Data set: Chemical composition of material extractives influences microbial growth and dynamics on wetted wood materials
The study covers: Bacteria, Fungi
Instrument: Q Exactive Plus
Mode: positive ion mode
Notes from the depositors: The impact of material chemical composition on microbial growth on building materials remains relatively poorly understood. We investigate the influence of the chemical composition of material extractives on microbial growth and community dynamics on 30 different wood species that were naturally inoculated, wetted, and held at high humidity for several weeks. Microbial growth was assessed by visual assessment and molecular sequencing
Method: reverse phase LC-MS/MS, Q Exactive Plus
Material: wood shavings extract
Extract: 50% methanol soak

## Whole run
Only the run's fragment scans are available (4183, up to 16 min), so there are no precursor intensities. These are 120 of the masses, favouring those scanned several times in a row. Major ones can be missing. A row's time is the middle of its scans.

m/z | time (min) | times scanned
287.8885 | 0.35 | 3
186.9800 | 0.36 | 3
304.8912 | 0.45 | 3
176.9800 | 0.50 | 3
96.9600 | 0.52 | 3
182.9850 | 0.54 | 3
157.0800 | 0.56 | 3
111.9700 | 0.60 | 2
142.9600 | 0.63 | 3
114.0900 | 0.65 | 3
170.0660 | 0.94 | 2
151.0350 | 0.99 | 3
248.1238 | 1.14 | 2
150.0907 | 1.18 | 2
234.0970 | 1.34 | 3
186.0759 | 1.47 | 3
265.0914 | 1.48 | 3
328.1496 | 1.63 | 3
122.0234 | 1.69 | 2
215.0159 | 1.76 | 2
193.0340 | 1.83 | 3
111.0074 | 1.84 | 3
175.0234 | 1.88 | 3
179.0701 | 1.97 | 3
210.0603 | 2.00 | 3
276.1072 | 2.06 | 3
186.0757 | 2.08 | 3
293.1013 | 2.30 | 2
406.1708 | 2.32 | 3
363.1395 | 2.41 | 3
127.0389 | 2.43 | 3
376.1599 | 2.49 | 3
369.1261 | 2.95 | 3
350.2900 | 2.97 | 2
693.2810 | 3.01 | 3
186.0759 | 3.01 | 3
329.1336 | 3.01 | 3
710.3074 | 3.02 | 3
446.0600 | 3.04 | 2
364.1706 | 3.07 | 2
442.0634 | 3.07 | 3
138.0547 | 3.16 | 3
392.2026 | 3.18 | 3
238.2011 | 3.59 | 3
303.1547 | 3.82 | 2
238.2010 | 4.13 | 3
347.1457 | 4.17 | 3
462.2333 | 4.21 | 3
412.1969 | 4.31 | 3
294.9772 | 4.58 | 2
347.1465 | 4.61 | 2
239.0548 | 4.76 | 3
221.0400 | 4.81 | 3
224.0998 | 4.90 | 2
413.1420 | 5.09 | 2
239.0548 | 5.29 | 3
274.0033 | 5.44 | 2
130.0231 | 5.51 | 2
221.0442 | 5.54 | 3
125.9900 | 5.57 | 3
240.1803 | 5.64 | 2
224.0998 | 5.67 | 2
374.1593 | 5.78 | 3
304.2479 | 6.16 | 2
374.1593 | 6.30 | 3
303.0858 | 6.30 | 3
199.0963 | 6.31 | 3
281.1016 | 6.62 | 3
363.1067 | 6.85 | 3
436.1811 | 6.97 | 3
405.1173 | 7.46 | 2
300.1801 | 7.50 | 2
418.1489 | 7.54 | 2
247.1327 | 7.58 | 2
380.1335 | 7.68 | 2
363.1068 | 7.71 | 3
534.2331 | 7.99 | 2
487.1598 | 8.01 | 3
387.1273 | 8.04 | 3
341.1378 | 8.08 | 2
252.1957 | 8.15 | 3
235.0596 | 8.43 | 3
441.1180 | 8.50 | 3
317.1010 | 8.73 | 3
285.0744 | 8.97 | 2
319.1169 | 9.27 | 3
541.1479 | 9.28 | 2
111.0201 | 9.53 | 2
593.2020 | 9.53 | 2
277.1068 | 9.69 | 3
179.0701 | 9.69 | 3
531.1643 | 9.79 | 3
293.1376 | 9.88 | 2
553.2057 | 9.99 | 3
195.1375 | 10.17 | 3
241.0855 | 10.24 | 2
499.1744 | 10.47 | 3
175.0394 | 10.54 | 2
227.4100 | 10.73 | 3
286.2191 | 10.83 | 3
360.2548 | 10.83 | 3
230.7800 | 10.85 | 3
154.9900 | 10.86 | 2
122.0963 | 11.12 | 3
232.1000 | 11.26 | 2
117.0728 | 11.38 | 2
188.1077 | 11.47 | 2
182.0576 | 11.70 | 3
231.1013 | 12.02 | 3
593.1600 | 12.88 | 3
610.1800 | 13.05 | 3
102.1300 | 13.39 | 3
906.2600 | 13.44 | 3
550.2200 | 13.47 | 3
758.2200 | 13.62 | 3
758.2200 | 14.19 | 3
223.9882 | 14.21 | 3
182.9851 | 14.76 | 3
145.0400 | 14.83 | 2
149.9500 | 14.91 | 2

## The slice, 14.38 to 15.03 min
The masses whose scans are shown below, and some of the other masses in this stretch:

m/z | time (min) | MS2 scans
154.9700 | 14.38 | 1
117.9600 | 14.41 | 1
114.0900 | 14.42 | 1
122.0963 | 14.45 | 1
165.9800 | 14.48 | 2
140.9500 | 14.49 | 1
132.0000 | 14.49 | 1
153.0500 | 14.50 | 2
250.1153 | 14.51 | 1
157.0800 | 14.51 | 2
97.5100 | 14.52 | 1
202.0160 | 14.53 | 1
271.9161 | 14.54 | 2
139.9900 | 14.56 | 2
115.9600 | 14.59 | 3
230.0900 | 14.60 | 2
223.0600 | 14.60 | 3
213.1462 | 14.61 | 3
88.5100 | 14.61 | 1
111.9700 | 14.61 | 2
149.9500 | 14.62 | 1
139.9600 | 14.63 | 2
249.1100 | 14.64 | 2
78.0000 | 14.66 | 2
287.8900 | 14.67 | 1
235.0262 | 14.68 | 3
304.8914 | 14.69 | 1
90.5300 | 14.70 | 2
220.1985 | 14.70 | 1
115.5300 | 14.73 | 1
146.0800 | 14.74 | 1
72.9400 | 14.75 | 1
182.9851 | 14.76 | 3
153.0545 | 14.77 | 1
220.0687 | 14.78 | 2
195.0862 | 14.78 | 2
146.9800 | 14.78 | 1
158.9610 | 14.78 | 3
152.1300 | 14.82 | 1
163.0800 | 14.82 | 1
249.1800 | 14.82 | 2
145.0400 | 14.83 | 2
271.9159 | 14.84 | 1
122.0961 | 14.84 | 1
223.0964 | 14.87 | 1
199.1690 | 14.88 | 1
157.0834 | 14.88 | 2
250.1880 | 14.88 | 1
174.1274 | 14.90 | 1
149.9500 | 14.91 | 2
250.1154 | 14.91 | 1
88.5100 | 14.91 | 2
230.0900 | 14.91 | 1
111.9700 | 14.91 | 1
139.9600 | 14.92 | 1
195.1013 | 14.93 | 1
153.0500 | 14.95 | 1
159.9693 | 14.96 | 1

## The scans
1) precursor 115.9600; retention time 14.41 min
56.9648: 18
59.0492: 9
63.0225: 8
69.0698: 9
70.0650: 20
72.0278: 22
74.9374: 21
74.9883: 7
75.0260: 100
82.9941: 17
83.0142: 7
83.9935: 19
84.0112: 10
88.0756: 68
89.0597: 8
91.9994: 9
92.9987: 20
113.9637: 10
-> No confident match or formula.

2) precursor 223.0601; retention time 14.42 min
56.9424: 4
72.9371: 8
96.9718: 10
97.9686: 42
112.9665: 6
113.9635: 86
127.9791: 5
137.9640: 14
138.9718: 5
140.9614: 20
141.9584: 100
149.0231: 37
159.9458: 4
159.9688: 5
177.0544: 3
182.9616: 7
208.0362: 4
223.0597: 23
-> Likely formula C11H10O5 ([M+H]+, ion C11H11O5+). Some main peaks are unassigned, so the spectrum may be mixed.

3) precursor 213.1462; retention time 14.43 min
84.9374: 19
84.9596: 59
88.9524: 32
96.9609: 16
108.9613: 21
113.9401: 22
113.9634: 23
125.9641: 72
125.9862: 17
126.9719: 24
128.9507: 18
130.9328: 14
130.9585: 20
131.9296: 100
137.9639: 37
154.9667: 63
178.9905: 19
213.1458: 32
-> Composition C10H22NaO3+; not identified further. Another ion of the same compound would help confirm this. Some main peaks are unassigned, so the spectrum may be mixed.

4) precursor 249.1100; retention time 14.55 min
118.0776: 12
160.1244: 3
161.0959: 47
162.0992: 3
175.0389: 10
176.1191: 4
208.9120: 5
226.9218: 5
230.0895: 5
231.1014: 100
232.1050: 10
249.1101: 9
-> Tentative composition C14H17O4+. A better scan would help confirm this.
Peak formulas, by exact mass:
  m/z 161.0959 C11H13O+ (loss of C3H4O3)
  m/z 175.0389 C10H7O3+ (loss of C4H10O)
  m/z 231.1014 C14H15O3+ (loss of H2O)
  m/z 249.1101 C14H17O4+ (precursor)

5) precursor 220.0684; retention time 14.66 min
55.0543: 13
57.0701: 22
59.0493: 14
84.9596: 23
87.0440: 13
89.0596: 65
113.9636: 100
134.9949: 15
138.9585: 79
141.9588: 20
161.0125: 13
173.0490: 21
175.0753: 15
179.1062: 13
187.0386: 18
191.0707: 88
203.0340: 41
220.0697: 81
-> Fragments with one fitting formula: 89.0596 C4H9O2+, 87.0440 C4H7O2+, 59.0493 C3H7O+, 57.0701 C4H9+, 55.0543 C4H7+.

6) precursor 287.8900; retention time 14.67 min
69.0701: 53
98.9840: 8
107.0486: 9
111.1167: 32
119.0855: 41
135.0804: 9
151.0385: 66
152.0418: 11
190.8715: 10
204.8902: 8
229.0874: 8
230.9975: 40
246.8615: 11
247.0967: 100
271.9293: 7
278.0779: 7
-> Fragments with one fitting formula: 69.0701 C5H9+.

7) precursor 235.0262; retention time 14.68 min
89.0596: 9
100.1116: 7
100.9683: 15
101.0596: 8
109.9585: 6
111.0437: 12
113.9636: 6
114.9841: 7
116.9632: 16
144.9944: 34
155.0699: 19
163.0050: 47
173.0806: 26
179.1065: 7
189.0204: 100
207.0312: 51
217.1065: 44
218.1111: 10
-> Probably not a sample metabolite as such: iron adduct ion, FeC7H15O5+.

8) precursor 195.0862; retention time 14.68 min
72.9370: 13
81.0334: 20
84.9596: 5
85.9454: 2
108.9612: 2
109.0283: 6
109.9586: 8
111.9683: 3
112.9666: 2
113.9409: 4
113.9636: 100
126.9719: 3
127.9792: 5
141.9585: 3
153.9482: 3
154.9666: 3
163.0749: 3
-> Composition C7H15O6+; not identified further. Some main peaks are unassigned, so the spectrum may be mixed.

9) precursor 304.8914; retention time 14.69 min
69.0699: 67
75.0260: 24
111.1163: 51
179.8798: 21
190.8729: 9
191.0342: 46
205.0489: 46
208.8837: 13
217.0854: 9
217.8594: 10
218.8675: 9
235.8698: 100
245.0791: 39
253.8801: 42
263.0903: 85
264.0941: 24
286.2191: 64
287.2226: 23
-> Reads as inorganic or metal-containing ion.

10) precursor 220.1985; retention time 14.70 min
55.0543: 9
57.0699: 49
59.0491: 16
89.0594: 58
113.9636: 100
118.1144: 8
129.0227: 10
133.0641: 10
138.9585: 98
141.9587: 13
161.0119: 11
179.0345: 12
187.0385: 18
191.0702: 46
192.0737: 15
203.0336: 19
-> Not annotated.

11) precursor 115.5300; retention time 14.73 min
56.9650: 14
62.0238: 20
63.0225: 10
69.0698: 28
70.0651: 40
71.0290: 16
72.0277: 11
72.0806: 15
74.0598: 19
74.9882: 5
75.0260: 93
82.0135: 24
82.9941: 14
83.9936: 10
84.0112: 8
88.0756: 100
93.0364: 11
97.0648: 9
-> Unknown.

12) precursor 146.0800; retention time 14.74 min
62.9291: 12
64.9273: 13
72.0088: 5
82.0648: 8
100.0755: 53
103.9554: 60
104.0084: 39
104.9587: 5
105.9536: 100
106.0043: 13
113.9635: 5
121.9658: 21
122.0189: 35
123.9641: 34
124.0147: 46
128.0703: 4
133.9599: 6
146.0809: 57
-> Likely formula C6H11NO3 ([M+H]+, ion C6H12NO3+). Some main peaks are unassigned, so the spectrum may be mixed.

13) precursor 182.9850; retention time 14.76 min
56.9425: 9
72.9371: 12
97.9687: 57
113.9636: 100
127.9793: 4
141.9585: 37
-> Reads as inorganic or metal-containing ion.

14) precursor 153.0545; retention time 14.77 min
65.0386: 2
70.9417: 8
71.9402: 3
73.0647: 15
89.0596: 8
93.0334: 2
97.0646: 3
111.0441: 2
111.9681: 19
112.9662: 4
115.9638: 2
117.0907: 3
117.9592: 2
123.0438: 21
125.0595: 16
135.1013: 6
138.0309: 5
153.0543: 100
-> Composition C8H9O3+; not identified further.

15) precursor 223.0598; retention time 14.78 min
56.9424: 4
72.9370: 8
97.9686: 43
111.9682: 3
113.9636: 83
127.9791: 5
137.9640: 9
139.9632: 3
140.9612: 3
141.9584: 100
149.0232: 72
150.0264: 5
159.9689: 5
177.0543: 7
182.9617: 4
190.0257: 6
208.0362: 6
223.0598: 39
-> Likely formula C11H10O5 ([M+H]+, ion C11H11O5+). Some main peaks are unassigned, so the spectrum may be mixed.

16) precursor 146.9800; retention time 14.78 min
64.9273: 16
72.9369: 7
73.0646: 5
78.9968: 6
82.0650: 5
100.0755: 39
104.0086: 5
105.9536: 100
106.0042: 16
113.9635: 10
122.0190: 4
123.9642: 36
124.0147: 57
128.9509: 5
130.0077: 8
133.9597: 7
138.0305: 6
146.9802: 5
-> Reads as inorganic or metal-containing ion. A better scan would help confirm this.

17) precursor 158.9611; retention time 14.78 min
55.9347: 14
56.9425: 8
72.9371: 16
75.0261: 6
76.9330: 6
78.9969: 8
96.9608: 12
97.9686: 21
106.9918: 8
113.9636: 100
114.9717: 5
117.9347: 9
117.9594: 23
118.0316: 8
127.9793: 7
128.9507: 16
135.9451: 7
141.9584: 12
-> Reads as inorganic or metal-containing ion.

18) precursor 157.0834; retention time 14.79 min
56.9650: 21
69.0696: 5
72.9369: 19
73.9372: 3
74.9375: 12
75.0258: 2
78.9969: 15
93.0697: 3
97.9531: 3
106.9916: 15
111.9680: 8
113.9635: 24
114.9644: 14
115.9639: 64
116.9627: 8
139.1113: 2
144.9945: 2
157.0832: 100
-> Tentative composition C6H14NaO3+. Another ion of the same compound would help confirm this. Some main peaks are unassigned, so the spectrum may be mixed.

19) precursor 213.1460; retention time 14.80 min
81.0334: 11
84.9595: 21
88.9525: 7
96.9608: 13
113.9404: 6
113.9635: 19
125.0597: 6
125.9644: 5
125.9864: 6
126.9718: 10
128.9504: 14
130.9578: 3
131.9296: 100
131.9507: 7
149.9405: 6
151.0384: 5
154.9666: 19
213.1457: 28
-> Composition C10H22NaO3+; not identified further. Another ion of the same compound would help confirm this. Some main peaks are unassigned, so the spectrum may be mixed.

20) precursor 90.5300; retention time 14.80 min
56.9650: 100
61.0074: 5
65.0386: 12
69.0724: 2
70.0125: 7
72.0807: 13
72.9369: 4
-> Unknown.

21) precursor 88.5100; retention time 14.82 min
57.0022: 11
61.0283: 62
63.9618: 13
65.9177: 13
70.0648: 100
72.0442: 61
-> Not annotated.

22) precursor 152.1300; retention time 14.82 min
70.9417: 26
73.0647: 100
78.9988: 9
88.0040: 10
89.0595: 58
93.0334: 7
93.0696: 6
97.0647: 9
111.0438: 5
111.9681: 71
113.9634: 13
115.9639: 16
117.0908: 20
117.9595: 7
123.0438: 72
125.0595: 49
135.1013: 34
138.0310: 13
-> No annotation.

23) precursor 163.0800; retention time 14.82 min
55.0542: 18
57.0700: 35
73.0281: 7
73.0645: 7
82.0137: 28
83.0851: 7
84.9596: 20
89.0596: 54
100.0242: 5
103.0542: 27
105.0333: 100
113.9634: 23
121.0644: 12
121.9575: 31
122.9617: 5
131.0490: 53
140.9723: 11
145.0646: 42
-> Fragments with one fitting formula: 89.0596 C4H9O2+, 83.0851 C6H11+, 73.0281 C3H5O2+, 57.0700 C4H9+, 55.0542 C4H7+.

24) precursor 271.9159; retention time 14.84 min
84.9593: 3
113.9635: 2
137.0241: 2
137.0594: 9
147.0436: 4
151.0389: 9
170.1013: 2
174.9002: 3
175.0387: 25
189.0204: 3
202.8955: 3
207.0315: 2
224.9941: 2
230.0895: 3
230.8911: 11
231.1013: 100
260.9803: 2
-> Reads as inorganic or metal-containing ion. A better scan would help confirm this.

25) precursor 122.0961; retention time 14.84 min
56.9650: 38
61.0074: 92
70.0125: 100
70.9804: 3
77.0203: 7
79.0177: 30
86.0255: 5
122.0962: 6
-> Tentative composition C8H12N+. The call may need more than this one scan. Some main peaks are unassigned, so the spectrum may be mixed.

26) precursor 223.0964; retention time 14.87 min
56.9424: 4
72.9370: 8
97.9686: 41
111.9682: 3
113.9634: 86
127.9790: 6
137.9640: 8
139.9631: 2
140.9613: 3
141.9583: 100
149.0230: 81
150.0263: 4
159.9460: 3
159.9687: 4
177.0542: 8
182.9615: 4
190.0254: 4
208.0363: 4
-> Composition C12H15O4+; not identified further. Some main peaks are unassigned, so the spectrum may be mixed.

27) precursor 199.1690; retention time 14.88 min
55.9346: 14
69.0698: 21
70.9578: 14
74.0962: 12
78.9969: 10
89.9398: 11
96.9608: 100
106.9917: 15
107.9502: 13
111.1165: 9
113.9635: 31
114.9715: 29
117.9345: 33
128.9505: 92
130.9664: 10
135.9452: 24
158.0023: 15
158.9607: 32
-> Tentative composition C12H23O2+. Some main peaks are unassigned, so the spectrum may be mixed.

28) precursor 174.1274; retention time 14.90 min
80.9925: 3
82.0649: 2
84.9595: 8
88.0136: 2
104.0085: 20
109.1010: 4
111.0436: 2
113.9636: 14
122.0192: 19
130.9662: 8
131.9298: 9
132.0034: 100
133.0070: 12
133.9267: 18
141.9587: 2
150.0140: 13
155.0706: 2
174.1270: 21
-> Tentative composition C12H16N+. The call may need more than this one scan. Some main peaks are unassigned, so the spectrum may be mixed.

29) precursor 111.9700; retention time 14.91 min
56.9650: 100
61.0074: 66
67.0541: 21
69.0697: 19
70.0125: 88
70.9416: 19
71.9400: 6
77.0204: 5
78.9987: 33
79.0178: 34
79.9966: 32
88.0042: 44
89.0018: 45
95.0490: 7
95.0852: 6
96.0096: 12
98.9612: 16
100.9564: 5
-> No confident match or formula.

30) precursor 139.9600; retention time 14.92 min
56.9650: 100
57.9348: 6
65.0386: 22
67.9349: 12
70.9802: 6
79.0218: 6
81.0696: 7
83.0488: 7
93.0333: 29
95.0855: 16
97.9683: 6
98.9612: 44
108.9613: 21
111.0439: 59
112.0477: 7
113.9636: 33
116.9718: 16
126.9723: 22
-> Reads as inorganic or metal-containing ion.

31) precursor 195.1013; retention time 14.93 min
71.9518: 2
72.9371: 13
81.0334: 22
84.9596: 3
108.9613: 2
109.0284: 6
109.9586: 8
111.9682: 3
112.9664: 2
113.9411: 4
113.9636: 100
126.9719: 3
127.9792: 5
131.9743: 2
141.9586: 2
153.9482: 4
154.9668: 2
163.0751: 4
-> Likely formula C11H14O3 ([M+H]+, ion C11H15O3+). Some main peaks are unassigned, so the spectrum may be mixed.

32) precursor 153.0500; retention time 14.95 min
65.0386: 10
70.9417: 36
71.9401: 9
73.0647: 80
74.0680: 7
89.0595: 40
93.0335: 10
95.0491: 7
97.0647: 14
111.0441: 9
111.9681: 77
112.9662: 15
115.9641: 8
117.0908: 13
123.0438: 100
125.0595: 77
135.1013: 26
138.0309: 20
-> Fragments with one fitting formula: 65.0386 C5H5+.

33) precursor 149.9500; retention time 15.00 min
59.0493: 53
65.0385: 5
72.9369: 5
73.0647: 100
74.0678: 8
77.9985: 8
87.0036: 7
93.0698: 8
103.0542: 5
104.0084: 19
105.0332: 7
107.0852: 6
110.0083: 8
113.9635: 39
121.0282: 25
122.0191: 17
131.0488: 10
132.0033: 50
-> No annotation.

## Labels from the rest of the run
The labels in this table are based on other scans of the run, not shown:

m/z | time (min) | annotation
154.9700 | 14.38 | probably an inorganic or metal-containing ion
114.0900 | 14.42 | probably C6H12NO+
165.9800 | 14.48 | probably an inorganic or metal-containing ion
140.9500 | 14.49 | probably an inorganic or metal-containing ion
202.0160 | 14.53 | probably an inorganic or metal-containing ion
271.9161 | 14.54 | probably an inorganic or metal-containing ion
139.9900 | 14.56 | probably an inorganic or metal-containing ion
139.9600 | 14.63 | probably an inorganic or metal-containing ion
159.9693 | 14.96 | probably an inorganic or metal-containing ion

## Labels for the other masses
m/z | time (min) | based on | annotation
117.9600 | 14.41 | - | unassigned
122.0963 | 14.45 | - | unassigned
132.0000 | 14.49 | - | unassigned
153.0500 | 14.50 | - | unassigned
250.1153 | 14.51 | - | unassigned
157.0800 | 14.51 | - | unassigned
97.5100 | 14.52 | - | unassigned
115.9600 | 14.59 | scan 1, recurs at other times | unassigned (perhaps background, or a peak's tail)
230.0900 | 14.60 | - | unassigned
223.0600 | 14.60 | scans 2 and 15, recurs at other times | probably C11H10O5 [M+H]+ (the spectrum may be mixed) (perhaps background, or a peak's tail)
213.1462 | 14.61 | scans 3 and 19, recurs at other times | probably C10H22NaO3+ (the spectrum may be mixed) (perhaps background, or a peak's tail)
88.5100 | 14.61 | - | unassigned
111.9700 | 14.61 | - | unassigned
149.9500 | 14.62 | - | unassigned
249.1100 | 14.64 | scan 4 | tentatively C14H17O4+
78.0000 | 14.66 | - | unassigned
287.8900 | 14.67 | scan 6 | unassigned
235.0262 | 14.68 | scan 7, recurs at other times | probably an iron adduct ion (perhaps background, or a peak's tail)
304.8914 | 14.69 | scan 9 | probably an inorganic or metal-containing ion
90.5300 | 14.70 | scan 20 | unassigned
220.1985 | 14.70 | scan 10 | unassigned
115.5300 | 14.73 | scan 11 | unassigned
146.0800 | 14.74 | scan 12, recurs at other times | probably C6H11NO3 [M+H]+ (the spectrum may be mixed) (perhaps background, or a peak's tail)
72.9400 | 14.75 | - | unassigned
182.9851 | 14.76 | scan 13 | probably an inorganic or metal-containing ion
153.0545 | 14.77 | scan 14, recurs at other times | probably C8H9O3+ (perhaps background, or a peak's tail)
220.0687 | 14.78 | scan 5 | unassigned
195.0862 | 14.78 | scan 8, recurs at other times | probably C7H15O6+ (the spectrum may be mixed) (perhaps background, or a peak's tail)
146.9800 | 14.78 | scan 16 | probably an inorganic or metal-containing ion
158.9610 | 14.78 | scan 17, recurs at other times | probably an inorganic or metal-containing ion (perhaps background, or a peak's tail)
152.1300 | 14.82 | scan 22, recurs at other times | unassigned (perhaps background, or a peak's tail)
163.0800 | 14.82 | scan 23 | unassigned
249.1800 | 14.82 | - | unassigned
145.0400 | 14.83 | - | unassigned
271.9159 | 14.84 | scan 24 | probably an inorganic or metal-containing ion
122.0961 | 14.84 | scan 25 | tentatively C8H12N+ (the spectrum may be mixed)
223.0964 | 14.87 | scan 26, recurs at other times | probably C12H15O4+ (the spectrum may be mixed) (perhaps background, or a peak's tail)
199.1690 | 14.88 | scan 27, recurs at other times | tentatively C12H23O2+ (the spectrum may be mixed) (perhaps background, or a peak's tail)
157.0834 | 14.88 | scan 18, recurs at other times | tentatively C6H14NaO3+ (the spectrum may be mixed) (perhaps background, or a peak's tail)
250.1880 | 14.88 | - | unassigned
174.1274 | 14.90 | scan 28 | tentatively C12H16N+ (the spectrum may be mixed)
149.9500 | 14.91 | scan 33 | unassigned
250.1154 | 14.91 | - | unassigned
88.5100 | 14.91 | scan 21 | unassigned
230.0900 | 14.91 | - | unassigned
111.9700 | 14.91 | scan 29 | unassigned
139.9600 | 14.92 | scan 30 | probably an inorganic or metal-containing ion
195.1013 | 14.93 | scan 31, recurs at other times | probably C11H14O3 [M+H]+ (the spectrum may be mixed) (perhaps background, or a peak's tail)
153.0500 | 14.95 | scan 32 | unassigned